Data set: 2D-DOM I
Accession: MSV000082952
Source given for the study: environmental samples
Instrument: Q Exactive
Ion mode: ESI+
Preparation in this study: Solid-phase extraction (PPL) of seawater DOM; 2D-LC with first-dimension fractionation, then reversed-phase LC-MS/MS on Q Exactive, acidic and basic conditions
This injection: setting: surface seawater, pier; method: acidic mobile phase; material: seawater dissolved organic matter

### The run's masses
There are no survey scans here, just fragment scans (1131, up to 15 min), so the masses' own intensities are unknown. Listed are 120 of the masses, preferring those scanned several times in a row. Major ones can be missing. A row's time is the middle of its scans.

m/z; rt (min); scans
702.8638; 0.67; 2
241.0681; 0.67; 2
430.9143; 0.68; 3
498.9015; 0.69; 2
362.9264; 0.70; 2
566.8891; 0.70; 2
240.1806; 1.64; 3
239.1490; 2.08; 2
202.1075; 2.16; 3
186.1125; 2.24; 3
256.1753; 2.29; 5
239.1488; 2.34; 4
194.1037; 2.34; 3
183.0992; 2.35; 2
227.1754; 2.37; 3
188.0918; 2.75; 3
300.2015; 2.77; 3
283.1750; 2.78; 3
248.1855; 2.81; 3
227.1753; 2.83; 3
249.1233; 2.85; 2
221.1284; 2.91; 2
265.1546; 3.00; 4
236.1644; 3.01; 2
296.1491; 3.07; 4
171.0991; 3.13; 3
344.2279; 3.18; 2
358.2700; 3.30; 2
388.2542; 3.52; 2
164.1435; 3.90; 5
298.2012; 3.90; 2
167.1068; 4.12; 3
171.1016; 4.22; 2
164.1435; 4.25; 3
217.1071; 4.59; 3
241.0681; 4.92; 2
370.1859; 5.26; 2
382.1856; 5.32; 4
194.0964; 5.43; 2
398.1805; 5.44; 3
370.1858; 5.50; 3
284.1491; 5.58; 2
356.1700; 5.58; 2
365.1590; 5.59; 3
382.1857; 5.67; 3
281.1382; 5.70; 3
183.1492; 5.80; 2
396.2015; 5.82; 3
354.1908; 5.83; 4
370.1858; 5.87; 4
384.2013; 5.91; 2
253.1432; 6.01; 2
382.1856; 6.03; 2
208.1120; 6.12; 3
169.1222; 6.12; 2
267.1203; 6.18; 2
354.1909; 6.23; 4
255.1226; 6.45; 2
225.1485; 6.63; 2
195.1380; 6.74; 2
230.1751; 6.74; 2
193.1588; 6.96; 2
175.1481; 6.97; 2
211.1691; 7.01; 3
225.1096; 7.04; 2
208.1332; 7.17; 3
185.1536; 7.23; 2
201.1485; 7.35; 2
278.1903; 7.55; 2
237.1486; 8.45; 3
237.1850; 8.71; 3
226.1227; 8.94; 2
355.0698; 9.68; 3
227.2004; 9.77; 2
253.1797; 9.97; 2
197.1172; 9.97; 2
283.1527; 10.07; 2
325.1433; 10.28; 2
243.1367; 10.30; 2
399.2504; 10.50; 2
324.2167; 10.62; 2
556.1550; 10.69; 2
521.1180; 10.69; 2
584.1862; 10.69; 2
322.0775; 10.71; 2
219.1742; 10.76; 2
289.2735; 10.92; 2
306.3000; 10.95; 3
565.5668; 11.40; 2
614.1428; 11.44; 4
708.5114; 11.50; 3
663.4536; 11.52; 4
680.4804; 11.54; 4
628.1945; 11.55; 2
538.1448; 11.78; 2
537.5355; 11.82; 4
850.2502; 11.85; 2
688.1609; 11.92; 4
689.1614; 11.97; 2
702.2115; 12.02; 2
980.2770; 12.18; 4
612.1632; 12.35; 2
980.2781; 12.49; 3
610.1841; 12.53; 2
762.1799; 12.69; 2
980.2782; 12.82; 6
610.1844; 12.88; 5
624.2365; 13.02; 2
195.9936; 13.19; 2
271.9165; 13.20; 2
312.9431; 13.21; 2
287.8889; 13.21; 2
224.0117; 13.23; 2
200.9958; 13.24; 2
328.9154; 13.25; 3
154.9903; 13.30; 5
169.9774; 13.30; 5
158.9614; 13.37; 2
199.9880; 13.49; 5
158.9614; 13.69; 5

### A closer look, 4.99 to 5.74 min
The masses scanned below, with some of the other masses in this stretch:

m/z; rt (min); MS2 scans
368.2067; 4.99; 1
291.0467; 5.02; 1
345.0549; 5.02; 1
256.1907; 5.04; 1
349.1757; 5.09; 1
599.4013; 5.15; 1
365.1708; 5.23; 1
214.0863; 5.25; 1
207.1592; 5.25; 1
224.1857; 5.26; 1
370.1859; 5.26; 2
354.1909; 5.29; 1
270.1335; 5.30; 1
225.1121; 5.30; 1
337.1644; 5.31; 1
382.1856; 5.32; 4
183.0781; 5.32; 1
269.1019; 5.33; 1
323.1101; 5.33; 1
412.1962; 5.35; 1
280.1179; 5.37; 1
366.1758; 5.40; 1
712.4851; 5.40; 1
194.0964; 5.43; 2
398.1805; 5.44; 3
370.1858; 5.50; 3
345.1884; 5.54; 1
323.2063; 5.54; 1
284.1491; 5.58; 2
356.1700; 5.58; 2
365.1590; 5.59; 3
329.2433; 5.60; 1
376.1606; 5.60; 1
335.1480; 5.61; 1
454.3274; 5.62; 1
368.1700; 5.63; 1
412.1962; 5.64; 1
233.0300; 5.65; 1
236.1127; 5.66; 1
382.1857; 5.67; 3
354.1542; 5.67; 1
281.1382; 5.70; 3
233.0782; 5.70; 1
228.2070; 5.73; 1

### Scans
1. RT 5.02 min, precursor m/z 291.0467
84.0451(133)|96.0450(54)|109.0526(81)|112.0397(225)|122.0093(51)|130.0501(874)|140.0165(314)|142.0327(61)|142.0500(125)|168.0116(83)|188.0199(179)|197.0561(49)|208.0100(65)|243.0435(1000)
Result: Ion C10H15N2O4S2+, likely [M+H]+ of C10H14N2O4S2; structure open. Likely class: Carboxylic acids and derivatives.
Annotated peaks:
m/z 84.0451 C4H6NO+
m/z 96.0450 C5H6NO+
m/z 112.0397 C5H6NO2+
m/z 122.0093 C3H8NS2+
m/z 130.0501 C5H8NO3+
m/z 140.0165 C6H6NOS+
m/z 142.0327 C6H8NOS+
m/z 142.0500 C6H8NO3+
m/z 168.0116 C7H6NO2S+
m/z 188.0199 C7H10NOS2+
m/z 197.0561 C8H9N2O4+ (C2H6S2 lost)
m/z 208.0100 C6H10NO3S2+ (C4H5NO lost)
m/z 243.0435 C9H11N2O4S+ (CH4S lost)

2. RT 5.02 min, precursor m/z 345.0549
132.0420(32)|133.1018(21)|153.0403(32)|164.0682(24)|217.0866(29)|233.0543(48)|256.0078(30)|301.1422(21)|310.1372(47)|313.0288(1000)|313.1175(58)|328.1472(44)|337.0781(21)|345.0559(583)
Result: Ranked ion formulas (unconfirmed): C11H18N2NaO5S2+ 0.12. Losses from the precursor: CH4O to 313.0288.

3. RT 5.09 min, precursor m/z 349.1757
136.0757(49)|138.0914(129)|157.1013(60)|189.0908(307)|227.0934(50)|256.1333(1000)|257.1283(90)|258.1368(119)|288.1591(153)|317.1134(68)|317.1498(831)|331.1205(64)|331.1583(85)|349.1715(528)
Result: Losses from the precursor: CH4O to 317.1498. Fragments with one fitting formula: 157.1013 C12H13+, 138.0914 C8H12NO+.

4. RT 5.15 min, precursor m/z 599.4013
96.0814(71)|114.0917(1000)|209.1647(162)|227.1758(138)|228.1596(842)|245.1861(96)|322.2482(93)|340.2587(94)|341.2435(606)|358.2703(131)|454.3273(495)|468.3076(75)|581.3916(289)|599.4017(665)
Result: [M+H]+ of C30H54N4O8; best candidate, uncertain: O=C(O)CCCCCNC(=O)CCCCCNC(=O)CCCCCNC(=O)CCCCCNC(=O)CCCCC(=O)O. Likely class: Fatty Acyls.
Annotated peaks:
m/z 96.0814 C6H10N+
m/z 114.0917 C6H12NO+
m/z 209.1647 C12H21N2O+
m/z 227.1758 C12H23N2O2+
m/z 228.1596 C12H22NO3+
m/z 245.1861 C12H25N2O3+
m/z 341.2435 C18H33N2O4+
m/z 358.2703 C18H36N3O4+
m/z 454.3273 C24H44N3O5+
m/z 468.3076 C24H42N3O6+
m/z 581.3916 C30H53N4O7+ (H2O lost)
m/z 599.4017 C30H55N4O8+ (precursor)
Candidates for C30H54N4O8 [M+H]+, with the chance of each:
0.52 O=C(O)CCCCCNC(=O)CCCCCNC(=O)CCCCCNC(=O)CCCCCNC(=O)CCCCC(=O)O
0.48 not listed

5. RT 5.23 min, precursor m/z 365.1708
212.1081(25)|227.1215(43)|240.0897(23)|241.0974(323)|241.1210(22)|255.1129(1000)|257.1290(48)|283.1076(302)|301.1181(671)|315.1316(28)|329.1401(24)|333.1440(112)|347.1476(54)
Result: Ion C18H25N2O6+, likely [M+H]+ of C18H24N2O6; structure open.
Annotated peaks:
m/z 255.1129 C15H15N2O2+
m/z 257.1290 C15H17N2O2+
m/z 283.1076 C16H15N2O3+
m/z 301.1181 C16H17N2O4+

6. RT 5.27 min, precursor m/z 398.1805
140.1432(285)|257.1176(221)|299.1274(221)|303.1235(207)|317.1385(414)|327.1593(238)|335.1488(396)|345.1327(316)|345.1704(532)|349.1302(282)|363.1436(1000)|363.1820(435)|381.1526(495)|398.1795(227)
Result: Composition C19H28NO8+; not identified further.

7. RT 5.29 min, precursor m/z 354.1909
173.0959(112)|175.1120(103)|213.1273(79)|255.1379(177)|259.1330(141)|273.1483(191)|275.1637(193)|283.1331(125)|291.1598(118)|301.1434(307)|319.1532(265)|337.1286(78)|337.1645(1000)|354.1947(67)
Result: Ion C18H28NO6+, likely [M+NH4]+ of C18H24O6; structure open.
Annotated peaks:
m/z 173.0959 C12H13O+
m/z 175.1120 C12H15O+
m/z 213.1273 C15H17O+
m/z 255.1379 C17H19O2+
m/z 259.1330 C16H19O3+
m/z 273.1483 C17H21O3+
m/z 283.1331 C18H19O3+
m/z 291.1598 C17H23O4+ (CH5NO2 lost)
m/z 301.1434 C18H21O4+ (2 H2O + NH3 lost)
m/z 337.1645 C18H25O6+ (NH3 lost)
m/z 354.1947 C18H28NO6+ (precursor)

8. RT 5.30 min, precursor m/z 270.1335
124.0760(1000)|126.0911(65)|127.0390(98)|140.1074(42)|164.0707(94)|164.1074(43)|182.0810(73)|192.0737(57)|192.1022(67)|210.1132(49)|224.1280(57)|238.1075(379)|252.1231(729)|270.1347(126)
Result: Ion C13H20NO5+, likely [M+H]+ of C13H19NO5; structure open.
Annotated peaks:
m/z 124.0760 C7H10NO+
m/z 126.0911 C7H12NO+
m/z 127.0390 C6H7O3+
m/z 140.1074 C8H14NO+
m/z 164.0707 C9H10NO2+
m/z 164.1074 C10H14NO+
m/z 182.0810 C9H12NO3+ (C4H8O2 lost)
m/z 192.1022 C11H14NO2+ (C2H6O3 lost)
m/z 210.1132 C11H16NO3+ (C2H4O2 lost)
m/z 224.1280 C12H18NO3+ (CH2O2 lost)
m/z 238.1075 C12H16NO4+ (CH4O lost)
m/z 252.1231 C13H18NO4+ (H2O lost)
m/z 270.1347 C13H20NO5+ (precursor)

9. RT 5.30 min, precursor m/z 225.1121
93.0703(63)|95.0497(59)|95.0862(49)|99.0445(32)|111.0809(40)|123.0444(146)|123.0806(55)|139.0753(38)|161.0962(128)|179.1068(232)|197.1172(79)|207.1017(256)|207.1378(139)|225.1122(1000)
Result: Ion C12H17O4+, likely [M+H]+ of C12H16O4; structure open.
Annotated peaks:
m/z 93.0703 C7H9+
m/z 95.0497 C6H7O+
m/z 95.0862 C7H11+
m/z 99.0445 C5H7O2+
m/z 111.0809 C7H11O+
m/z 123.0444 C7H7O2+
m/z 123.0806 C8H11O+
m/z 139.0753 C8H11O2+ (C4H6O2 lost)
m/z 161.0962 C11H13O+ (CH2O2 + H2O lost)
m/z 179.1068 C11H15O2+ (CH2O2 lost)
m/z 197.1172 C11H17O3+ (CO lost)
m/z 207.1017 C12H15O3+ (H2O lost)
m/z 225.1122 C12H17O4+ (precursor)

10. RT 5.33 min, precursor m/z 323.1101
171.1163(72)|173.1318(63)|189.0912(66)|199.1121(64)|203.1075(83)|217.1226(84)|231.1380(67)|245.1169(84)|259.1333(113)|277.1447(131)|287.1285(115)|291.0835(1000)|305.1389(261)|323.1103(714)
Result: Losses from the precursor: CH4O to 291.0835.

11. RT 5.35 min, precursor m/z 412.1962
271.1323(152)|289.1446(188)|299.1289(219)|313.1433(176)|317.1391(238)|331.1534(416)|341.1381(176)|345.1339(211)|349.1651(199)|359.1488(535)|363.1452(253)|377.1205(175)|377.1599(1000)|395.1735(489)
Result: Ion C20H30NO8+, likely [M+NH4]+ of C20H26O8; structure open.
Annotated peaks:
m/z 289.1446 C17H21O4+
m/z 299.1289 C18H19O4+
m/z 313.1433 C19H21O4+
m/z 317.1391 C18H21O5+
m/z 345.1339 C19H21O6+
m/z 349.1651 C19H25O6+ (CH5NO2 lost)
m/z 359.1488 C20H23O6+ (2 H2O + NH3 lost)
m/z 363.1452 C19H23O7+
m/z 377.1599 C20H25O7+ (H2O + NH3 lost)

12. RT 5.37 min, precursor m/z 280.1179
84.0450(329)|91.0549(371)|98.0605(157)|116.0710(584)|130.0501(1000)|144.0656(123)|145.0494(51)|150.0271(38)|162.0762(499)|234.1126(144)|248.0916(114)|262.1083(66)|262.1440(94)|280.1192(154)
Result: Level 3: related to the [M+H]+ ion of N-Phenylacetylglutamic acid, O=C(O)CCC(NC(=O)Cc1ccccc1)C(=O)O, with +CH2 (+14.0157 Da). That gives C14H17NO5 ([M+H]+). Treat the relationship as a lead only.
Annotated peaks:
m/z 84.0450 C4H6NO+
m/z 91.0549 C7H7+
m/z 98.0605 C5H8NO+
m/z 116.0710 C5H10NO2+
m/z 130.0501 C5H8NO3+
m/z 144.0656 C6H10NO3+
m/z 162.0762 C6H12NO4+
m/z 234.1126 C13H16NO3+ (CH2O2 lost)
m/z 248.0916 C13H14NO4+ (CH4O lost)
m/z 262.1083 C14H16NO4+ (H2O lost)
m/z 280.1192 C14H18NO5+ (precursor)

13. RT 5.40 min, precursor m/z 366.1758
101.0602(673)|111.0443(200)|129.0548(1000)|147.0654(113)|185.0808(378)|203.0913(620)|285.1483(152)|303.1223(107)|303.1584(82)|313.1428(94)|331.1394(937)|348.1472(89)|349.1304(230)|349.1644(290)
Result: Tentative composition C15H28NO9+.
Annotated peaks:
m/z 101.0602 C5H9O2+
m/z 111.0443 C6H7O2+
m/z 129.0548 C6H9O3+
m/z 147.0654 C6H11O4+
m/z 185.0808 C9H13O4+
m/z 203.0913 C9H15O5+
m/z 331.1394 C15H23O8+ (H2O + NH3 lost)

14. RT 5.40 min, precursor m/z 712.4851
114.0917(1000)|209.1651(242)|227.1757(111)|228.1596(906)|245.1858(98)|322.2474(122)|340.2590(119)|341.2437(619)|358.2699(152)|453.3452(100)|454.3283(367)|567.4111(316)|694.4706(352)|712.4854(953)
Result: Likely O=C(O)CCCCCNC(=O)CCCCCNC(=O)CCCCCNC(=O)CCCCCNC(=O)CCCCCNC(=O)CCCCC(=O)O (C36H65N5O9, [M+H]+).
Annotated peaks:
m/z 114.0917 C6H12NO+
m/z 209.1651 C12H21N2O+
m/z 227.1757 C12H23N2O2+
m/z 228.1596 C12H22NO3+ (piece *CCCCCC(=O)NCCCCCC(=O)O)
m/z 245.1858 C12H25N2O3+ (piece *NCCCCCC(=O)NCCCCCC(=O)O)
m/z 341.2437 C18H33N2O4+ (piece *CCCCCC(=O)NCCCCCC(=O)NCCCCCC(=O)O)
m/z 358.2699 C18H36N3O4+ (piece *NCCCCCC(=O)NCCCCCC(=O)NCCCCCC(=O)O)
m/z 453.3452 C24H45N4O4+
m/z 454.3283 C24H44N3O5+ (piece *CCCCCC(=O)NCCCCCC(=O)NCCCCCC(=O)NCCCCCC(=O)O)
m/z 712.4854 C36H66N5O9+ (precursor)
Candidates for C36H65N5O9 [M+H]+, with the chance of each:
0.71 O=C(O)CCCCCNC(=O)CCCCCNC(=O)CCCCCNC(=O)CCCCCNC(=O)CCCCCNC(=O)CCCCC(=O)O
0.29 not listed

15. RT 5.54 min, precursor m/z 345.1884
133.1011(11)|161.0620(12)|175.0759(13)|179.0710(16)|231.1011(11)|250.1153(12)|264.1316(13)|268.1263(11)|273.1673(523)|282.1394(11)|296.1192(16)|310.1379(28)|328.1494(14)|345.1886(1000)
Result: Ranked ion formulas (unconfirmed): C21H29O2S+ 0.19.

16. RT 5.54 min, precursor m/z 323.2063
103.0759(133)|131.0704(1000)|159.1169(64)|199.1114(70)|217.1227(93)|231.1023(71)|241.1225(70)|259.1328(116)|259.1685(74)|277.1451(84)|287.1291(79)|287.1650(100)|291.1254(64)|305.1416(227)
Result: Tentative composition C15H31O7+.
Annotated peaks:
m/z 103.0759 C5H11O2+
m/z 131.0704 C6H11O3+
m/z 159.1169 C12H15+

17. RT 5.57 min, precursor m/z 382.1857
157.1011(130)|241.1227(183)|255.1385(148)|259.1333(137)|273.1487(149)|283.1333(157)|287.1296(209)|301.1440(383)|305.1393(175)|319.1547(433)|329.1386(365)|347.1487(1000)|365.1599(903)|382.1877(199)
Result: Ion C19H28NO7+, likely [M+NH4]+ of C19H24O7; structure open.
Annotated peaks:
m/z 157.1011 C12H13+
m/z 241.1227 C16H17O2+
m/z 255.1385 C17H19O2+
m/z 259.1333 C16H19O3+
m/z 273.1487 C17H21O3+
m/z 283.1333 C18H19O3+
m/z 301.1440 C18H21O4+
m/z 305.1393 C17H21O5+ (C2H7NO2 lost)
m/z 319.1547 C18H23O5+ (CH5NO2 lost)
m/z 329.1386 C19H21O5+ (2 H2O + NH3 lost)
m/z 347.1487 C19H23O6+ (H2O + NH3 lost)
m/z 365.1599 C19H25O7+ (NH3 lost)
m/z 382.1877 C19H28NO7+ (precursor)

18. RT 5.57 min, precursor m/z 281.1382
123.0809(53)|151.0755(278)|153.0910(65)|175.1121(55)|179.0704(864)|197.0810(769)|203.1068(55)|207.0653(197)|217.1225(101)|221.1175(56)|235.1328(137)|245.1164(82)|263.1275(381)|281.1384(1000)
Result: Ion C15H21O5+, likely [M+H]+ of C15H20O5; structure open.
Annotated peaks:
m/z 123.0809 C8H11O+
m/z 151.0755 C9H11O2+
m/z 153.0910 C9H13O2+
m/z 175.1121 C12H15O+
m/z 179.0704 C10H11O3+
m/z 197.0810 C10H13O4+ (C5H8O lost)
m/z 203.1068 C13H15O2+ (C2H6O3 lost)
m/z 207.0653 C11H11O4+ (C4H10O lost)
m/z 217.1225 C14H17O2+ (CH2O2 + H2O lost)
m/z 221.1175 C13H17O3+ (C2H4O2 lost)
m/z 235.1328 C14H19O3+ (CH2O2 lost)
m/z 263.1275 C15H19O4+ (H2O lost)
m/z 281.1384 C15H21O5+ (precursor)

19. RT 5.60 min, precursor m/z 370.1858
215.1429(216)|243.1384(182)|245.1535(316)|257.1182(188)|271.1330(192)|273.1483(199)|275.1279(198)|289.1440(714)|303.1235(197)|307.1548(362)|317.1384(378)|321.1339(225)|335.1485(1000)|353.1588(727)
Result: Ion C18H28NO7+, likely [M+NH4]+ of C18H24O7; structure open.
Annotated peaks:
m/z 215.1429 C15H19O+
m/z 243.1384 C16H19O2+
m/z 245.1535 C16H21O2+
m/z 257.1182 C16H17O3+
m/z 271.1330 C17H19O3+
m/z 273.1483 C17H21O3+
m/z 275.1279 C16H19O4+
m/z 289.1440 C17H21O4+
m/z 303.1235 C17H19O5+
m/z 307.1548 C17H23O5+ (CH5NO2 lost)
m/z 317.1384 C18H21O5+ (2 H2O + NH3 lost)
m/z 321.1339 C17H21O6+

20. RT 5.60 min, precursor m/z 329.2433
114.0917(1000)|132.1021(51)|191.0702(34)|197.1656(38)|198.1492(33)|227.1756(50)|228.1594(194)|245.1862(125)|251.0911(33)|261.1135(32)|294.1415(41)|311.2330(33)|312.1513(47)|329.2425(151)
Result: Ion C17H33N2O4+, likely [M+H]+ of C17H32N2O4; structure open. Likely class: Fatty Acyls.
Annotated peaks:
m/z 114.0917 C6H12NO+
m/z 132.1021 C6H14NO2+
m/z 227.1756 C12H23N2O2+
m/z 228.1594 C12H22NO3+
m/z 245.1862 C12H25N2O3+ (C5H8O lost)
m/z 329.2425 C17H33N2O4+ (precursor)
Candidates for C17H32N2O4 [M+H]+, with the chance of each:
0.10 CCCCC(=O)NCCCCCC(=O)NCCCCCC(=O)O (in silico)
0.05 CC(C)CC(=O)NCCCCCC(=O)NCCCCCC(=O)O (in silico)
0.85 not listed

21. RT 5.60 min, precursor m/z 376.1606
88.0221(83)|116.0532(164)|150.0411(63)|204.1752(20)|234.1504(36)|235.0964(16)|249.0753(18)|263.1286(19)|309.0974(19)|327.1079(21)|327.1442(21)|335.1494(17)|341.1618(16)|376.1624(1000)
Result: No annotation.

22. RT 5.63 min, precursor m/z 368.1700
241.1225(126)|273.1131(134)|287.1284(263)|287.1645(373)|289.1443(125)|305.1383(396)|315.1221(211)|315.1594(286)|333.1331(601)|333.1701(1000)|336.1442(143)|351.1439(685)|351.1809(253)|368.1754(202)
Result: Ion C18H26NO7+, likely [M+NH4]+ of C18H22O7; structure open.

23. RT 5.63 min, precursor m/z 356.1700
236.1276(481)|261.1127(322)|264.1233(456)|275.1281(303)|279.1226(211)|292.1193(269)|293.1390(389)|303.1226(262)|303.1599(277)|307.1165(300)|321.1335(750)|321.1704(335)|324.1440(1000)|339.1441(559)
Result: Composition C17H26NO7+; not identified further.
Annotated peaks:
m/z 261.1127 C15H17O4+
m/z 264.1233 C14H18NO4+ (C3H8O3 lost)
m/z 275.1281 C16H19O4+
m/z 279.1226 C15H19O5+ (C2H7NO2 lost)
m/z 292.1193 C15H18NO5+
m/z 293.1390 C16H21O5+ (CH5NO2 lost)
m/z 303.1226 C17H19O5+ (2 H2O + NH3 lost)
m/z 321.1335 C17H21O6+ (H2O + NH3 lost)
m/z 324.1440 C16H22NO6+ (CH4O lost)
m/z 339.1441 C17H23O7+ (NH3 lost)

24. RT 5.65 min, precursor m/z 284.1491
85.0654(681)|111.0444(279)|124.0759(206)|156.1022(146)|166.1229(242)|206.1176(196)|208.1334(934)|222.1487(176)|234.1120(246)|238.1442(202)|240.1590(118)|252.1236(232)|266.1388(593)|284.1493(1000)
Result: Composition C14H22NO5+; not identified further.
Annotated peaks:
m/z 85.0654 C5H9O+
m/z 111.0444 C6H7O2+
m/z 124.0759 C7H10NO+
m/z 156.1022 C8H14NO2+
m/z 166.1229 C10H16NO+
m/z 206.1176 C12H16NO2+ (C2H6O3 lost)
m/z 208.1334 C12H18NO2+ (C2H4O3 lost)
m/z 222.1487 C13H20NO2+ (CH2O3 lost)
m/z 238.1442 C13H20NO3+ (CH2O2 lost)
m/z 252.1236 C13H18NO4+ (CH4O lost)
m/z 266.1388 C14H20NO4+ (H2O lost)
m/z 284.1493 C14H22NO5+ (precursor)

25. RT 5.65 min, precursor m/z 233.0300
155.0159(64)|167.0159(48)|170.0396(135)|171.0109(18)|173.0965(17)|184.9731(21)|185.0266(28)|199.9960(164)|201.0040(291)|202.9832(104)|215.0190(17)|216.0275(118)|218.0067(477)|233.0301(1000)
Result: Ion C9H13O3S2+, likely [M+H]+ of C9H12O3S2; structure open.
Annotated peaks:
m/z 155.0159 C7H7O2S+ (C2H6OS lost)
m/z 167.0159 C8H7O2S+
m/z 170.0396 C8H10O2S+•
m/z 184.9731 C7H5O2S2+
m/z 185.0266 C8H9O3S+ (CH4S lost)
m/z 199.9960 C8H8O2S2+•
m/z 201.0040 C8H9O2S2+ (CH4O lost)
m/z 202.9832 C7H7O3S2+ (C2H6 lost)
m/z 216.0275 C9H12O2S2+•
m/z 218.0067 C8H10O3S2+•
m/z 233.0301 C9H13O3S2+ (precursor)

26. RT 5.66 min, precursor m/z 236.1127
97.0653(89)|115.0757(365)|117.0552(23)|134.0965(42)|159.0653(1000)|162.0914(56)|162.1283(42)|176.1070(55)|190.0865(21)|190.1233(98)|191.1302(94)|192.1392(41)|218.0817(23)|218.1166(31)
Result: Composition C9H18NO6+; not identified further. This scan alone may not settle the call.
Annotated peaks:
m/z 97.0653 C6H9O+
m/z 115.0757 C6H11O2+
m/z 159.0653 C7H11O4+ (C2H7NO2 lost)
Candidates for C9H14O6 [M+NH4]+, with the chance of each:
0.43 triacetin, CC(=O)OCC(COC(C)=O)OC(C)=O
0.57 not listed

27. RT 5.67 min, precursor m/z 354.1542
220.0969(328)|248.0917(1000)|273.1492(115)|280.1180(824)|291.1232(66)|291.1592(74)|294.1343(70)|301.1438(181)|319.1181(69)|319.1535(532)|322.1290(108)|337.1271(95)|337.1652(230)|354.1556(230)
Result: Composition C17H24NO7+; not identified further.
Annotated peaks:
m/z 220.0969 C12H14NO3+
m/z 248.0917 C13H14NO4+
m/z 280.1180 C14H18NO5+ (C3H6O2 lost)
m/z 291.1232 C16H19O5+ (CH5NO2 lost)
m/z 294.1343 C15H20NO5+ (C2H4O2 lost)
m/z 319.1181 C17H19O6+ (H2O + NH3 lost)
m/z 322.1290 C16H20NO6+ (CH4O lost)
m/z 354.1556 C17H24NO7+ (precursor)

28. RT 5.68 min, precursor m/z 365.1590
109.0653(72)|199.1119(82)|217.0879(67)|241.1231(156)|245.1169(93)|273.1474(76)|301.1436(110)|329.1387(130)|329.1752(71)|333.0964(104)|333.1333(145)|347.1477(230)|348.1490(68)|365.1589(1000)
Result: Appears at about the same time as scan 17, and together they fit one molecule, C19H24O7, as [M+NH4]+ there and [M+H]+ here. That would make the ion C19H25O7+.
Annotated peaks:
m/z 109.0653 C7H9O+
m/z 199.1119 C14H15O+
m/z 241.1231 C16H17O2+
m/z 245.1169 C15H17O3+
m/z 301.1436 C18H21O4+ (CH2O2 + H2O lost)
m/z 329.1387 C19H21O5+ (2 H2O lost)
m/z 333.1333 C18H21O6+ (CH4O lost)
m/z 365.1589 C19H25O7+ (precursor)

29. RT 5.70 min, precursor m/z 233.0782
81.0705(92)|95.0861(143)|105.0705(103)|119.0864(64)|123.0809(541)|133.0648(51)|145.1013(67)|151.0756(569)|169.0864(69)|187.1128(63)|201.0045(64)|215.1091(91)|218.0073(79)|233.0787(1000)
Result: Tentative composition C11H14NaO4+.
Annotated peaks:
m/z 81.0705 C6H9+
m/z 95.0861 C7H11+
m/z 105.0705 C8H9+
m/z 119.0864 C9H11+
m/z 123.0809 C8H11O+
m/z 133.0648 C9H9O+
m/z 151.0756 C9H11O2+ (C2H3NaO2 lost)
m/z 169.0864 C9H13O3+ (C2HNaO lost)
m/z 233.0787 C11H14NaO4+ (precursor)

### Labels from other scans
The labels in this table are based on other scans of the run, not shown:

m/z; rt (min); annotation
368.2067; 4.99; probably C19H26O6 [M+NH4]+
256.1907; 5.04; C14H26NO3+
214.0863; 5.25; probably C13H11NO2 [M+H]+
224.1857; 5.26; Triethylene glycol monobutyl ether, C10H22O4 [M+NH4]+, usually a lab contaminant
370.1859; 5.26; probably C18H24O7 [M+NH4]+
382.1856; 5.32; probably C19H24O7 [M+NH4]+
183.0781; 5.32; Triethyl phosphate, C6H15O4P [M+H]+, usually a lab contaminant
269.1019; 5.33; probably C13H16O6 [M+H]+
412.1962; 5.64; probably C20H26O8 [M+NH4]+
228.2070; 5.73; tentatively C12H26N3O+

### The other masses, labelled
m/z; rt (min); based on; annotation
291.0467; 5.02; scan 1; probably C10H14N2O4S2 [M+H]+
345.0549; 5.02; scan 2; no label
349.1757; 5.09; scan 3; no label
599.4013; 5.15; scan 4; tentatively O=C(O)CCCCCNC(=O)CCCCCNC(=O)CCCCCNC(=O)CCCCCNC(=O)CCCCC(=O)O, C30H54N4O8 [M+H]+, usually a lab contaminant
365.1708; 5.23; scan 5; probably C18H24N2O6 [M+H]+
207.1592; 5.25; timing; probably [M+H]+ of the molecule that gives 224.1857 (Triethylene glycol monobutyl ether), usually a lab contaminant
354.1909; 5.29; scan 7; probably C18H24O6 [M+NH4]+
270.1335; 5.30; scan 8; probably C13H19NO5 [M+H]+
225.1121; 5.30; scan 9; probably C12H16O4 [M+H]+
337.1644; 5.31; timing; probably [M+H]+ of the molecule that gives 354.1909 (C18H24O6)
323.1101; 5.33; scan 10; no label
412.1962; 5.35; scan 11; probably C20H26O8 [M+NH4]+
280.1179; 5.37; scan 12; probably C14H17NO5 [M+H]+
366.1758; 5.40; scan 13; tentatively C15H28NO9+
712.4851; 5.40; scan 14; likely O=C(O)CCCCCNC(=O)CCCCCNC(=O)CCCCCNC(=O)CCCCCNC(=O)CCCCCNC(=O)CCCCC(=O)O, C36H65N5O9 [M+H]+, usually a lab contaminant
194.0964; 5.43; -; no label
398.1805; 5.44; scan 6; probably C19H28NO8+
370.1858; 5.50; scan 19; probably C18H24O7 [M+NH4]+
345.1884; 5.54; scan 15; no label
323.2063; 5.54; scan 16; tentatively C15H31O7+
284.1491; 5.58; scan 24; C14H22NO5+
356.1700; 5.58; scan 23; C17H26NO7+
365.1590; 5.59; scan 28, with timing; probably [M+H]+ of the molecule that gives 382.1857 (C19H24O7)
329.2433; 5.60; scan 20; probably C17H32N2O4 [M+H]+
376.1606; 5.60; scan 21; no label
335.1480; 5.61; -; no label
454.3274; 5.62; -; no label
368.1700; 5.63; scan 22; probably C18H22O7 [M+NH4]+
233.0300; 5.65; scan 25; probably C9H12O3S2 [M+H]+
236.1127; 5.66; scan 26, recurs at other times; probably C9H18NO6+ (perhaps background, or a peak's tail)
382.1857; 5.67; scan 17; probably C19H24O7 [M+NH4]+
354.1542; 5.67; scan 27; C17H24NO7+
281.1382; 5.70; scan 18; probably C15H20O5 [M+H]+
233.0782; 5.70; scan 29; tentatively C11H14NaO4+

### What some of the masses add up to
- At 5.26 min, 2 masses probably come from one molecule, Triethylene glycol monobutyl ether (C10H22O4), usually a lab contaminant: 224.1857 [M+NH4]+ and 207.1592 [M+H]+.
- At 5.29 min, 2 masses probably come from one molecule, C18H24O6: 354.1909 [M+NH4]+ and 337.1644 [M+H]+.
- At 5.67 min, 2 masses probably come from one molecule, C19H24O7: 382.1857 [M+NH4]+ and 365.1590 [M+H]+.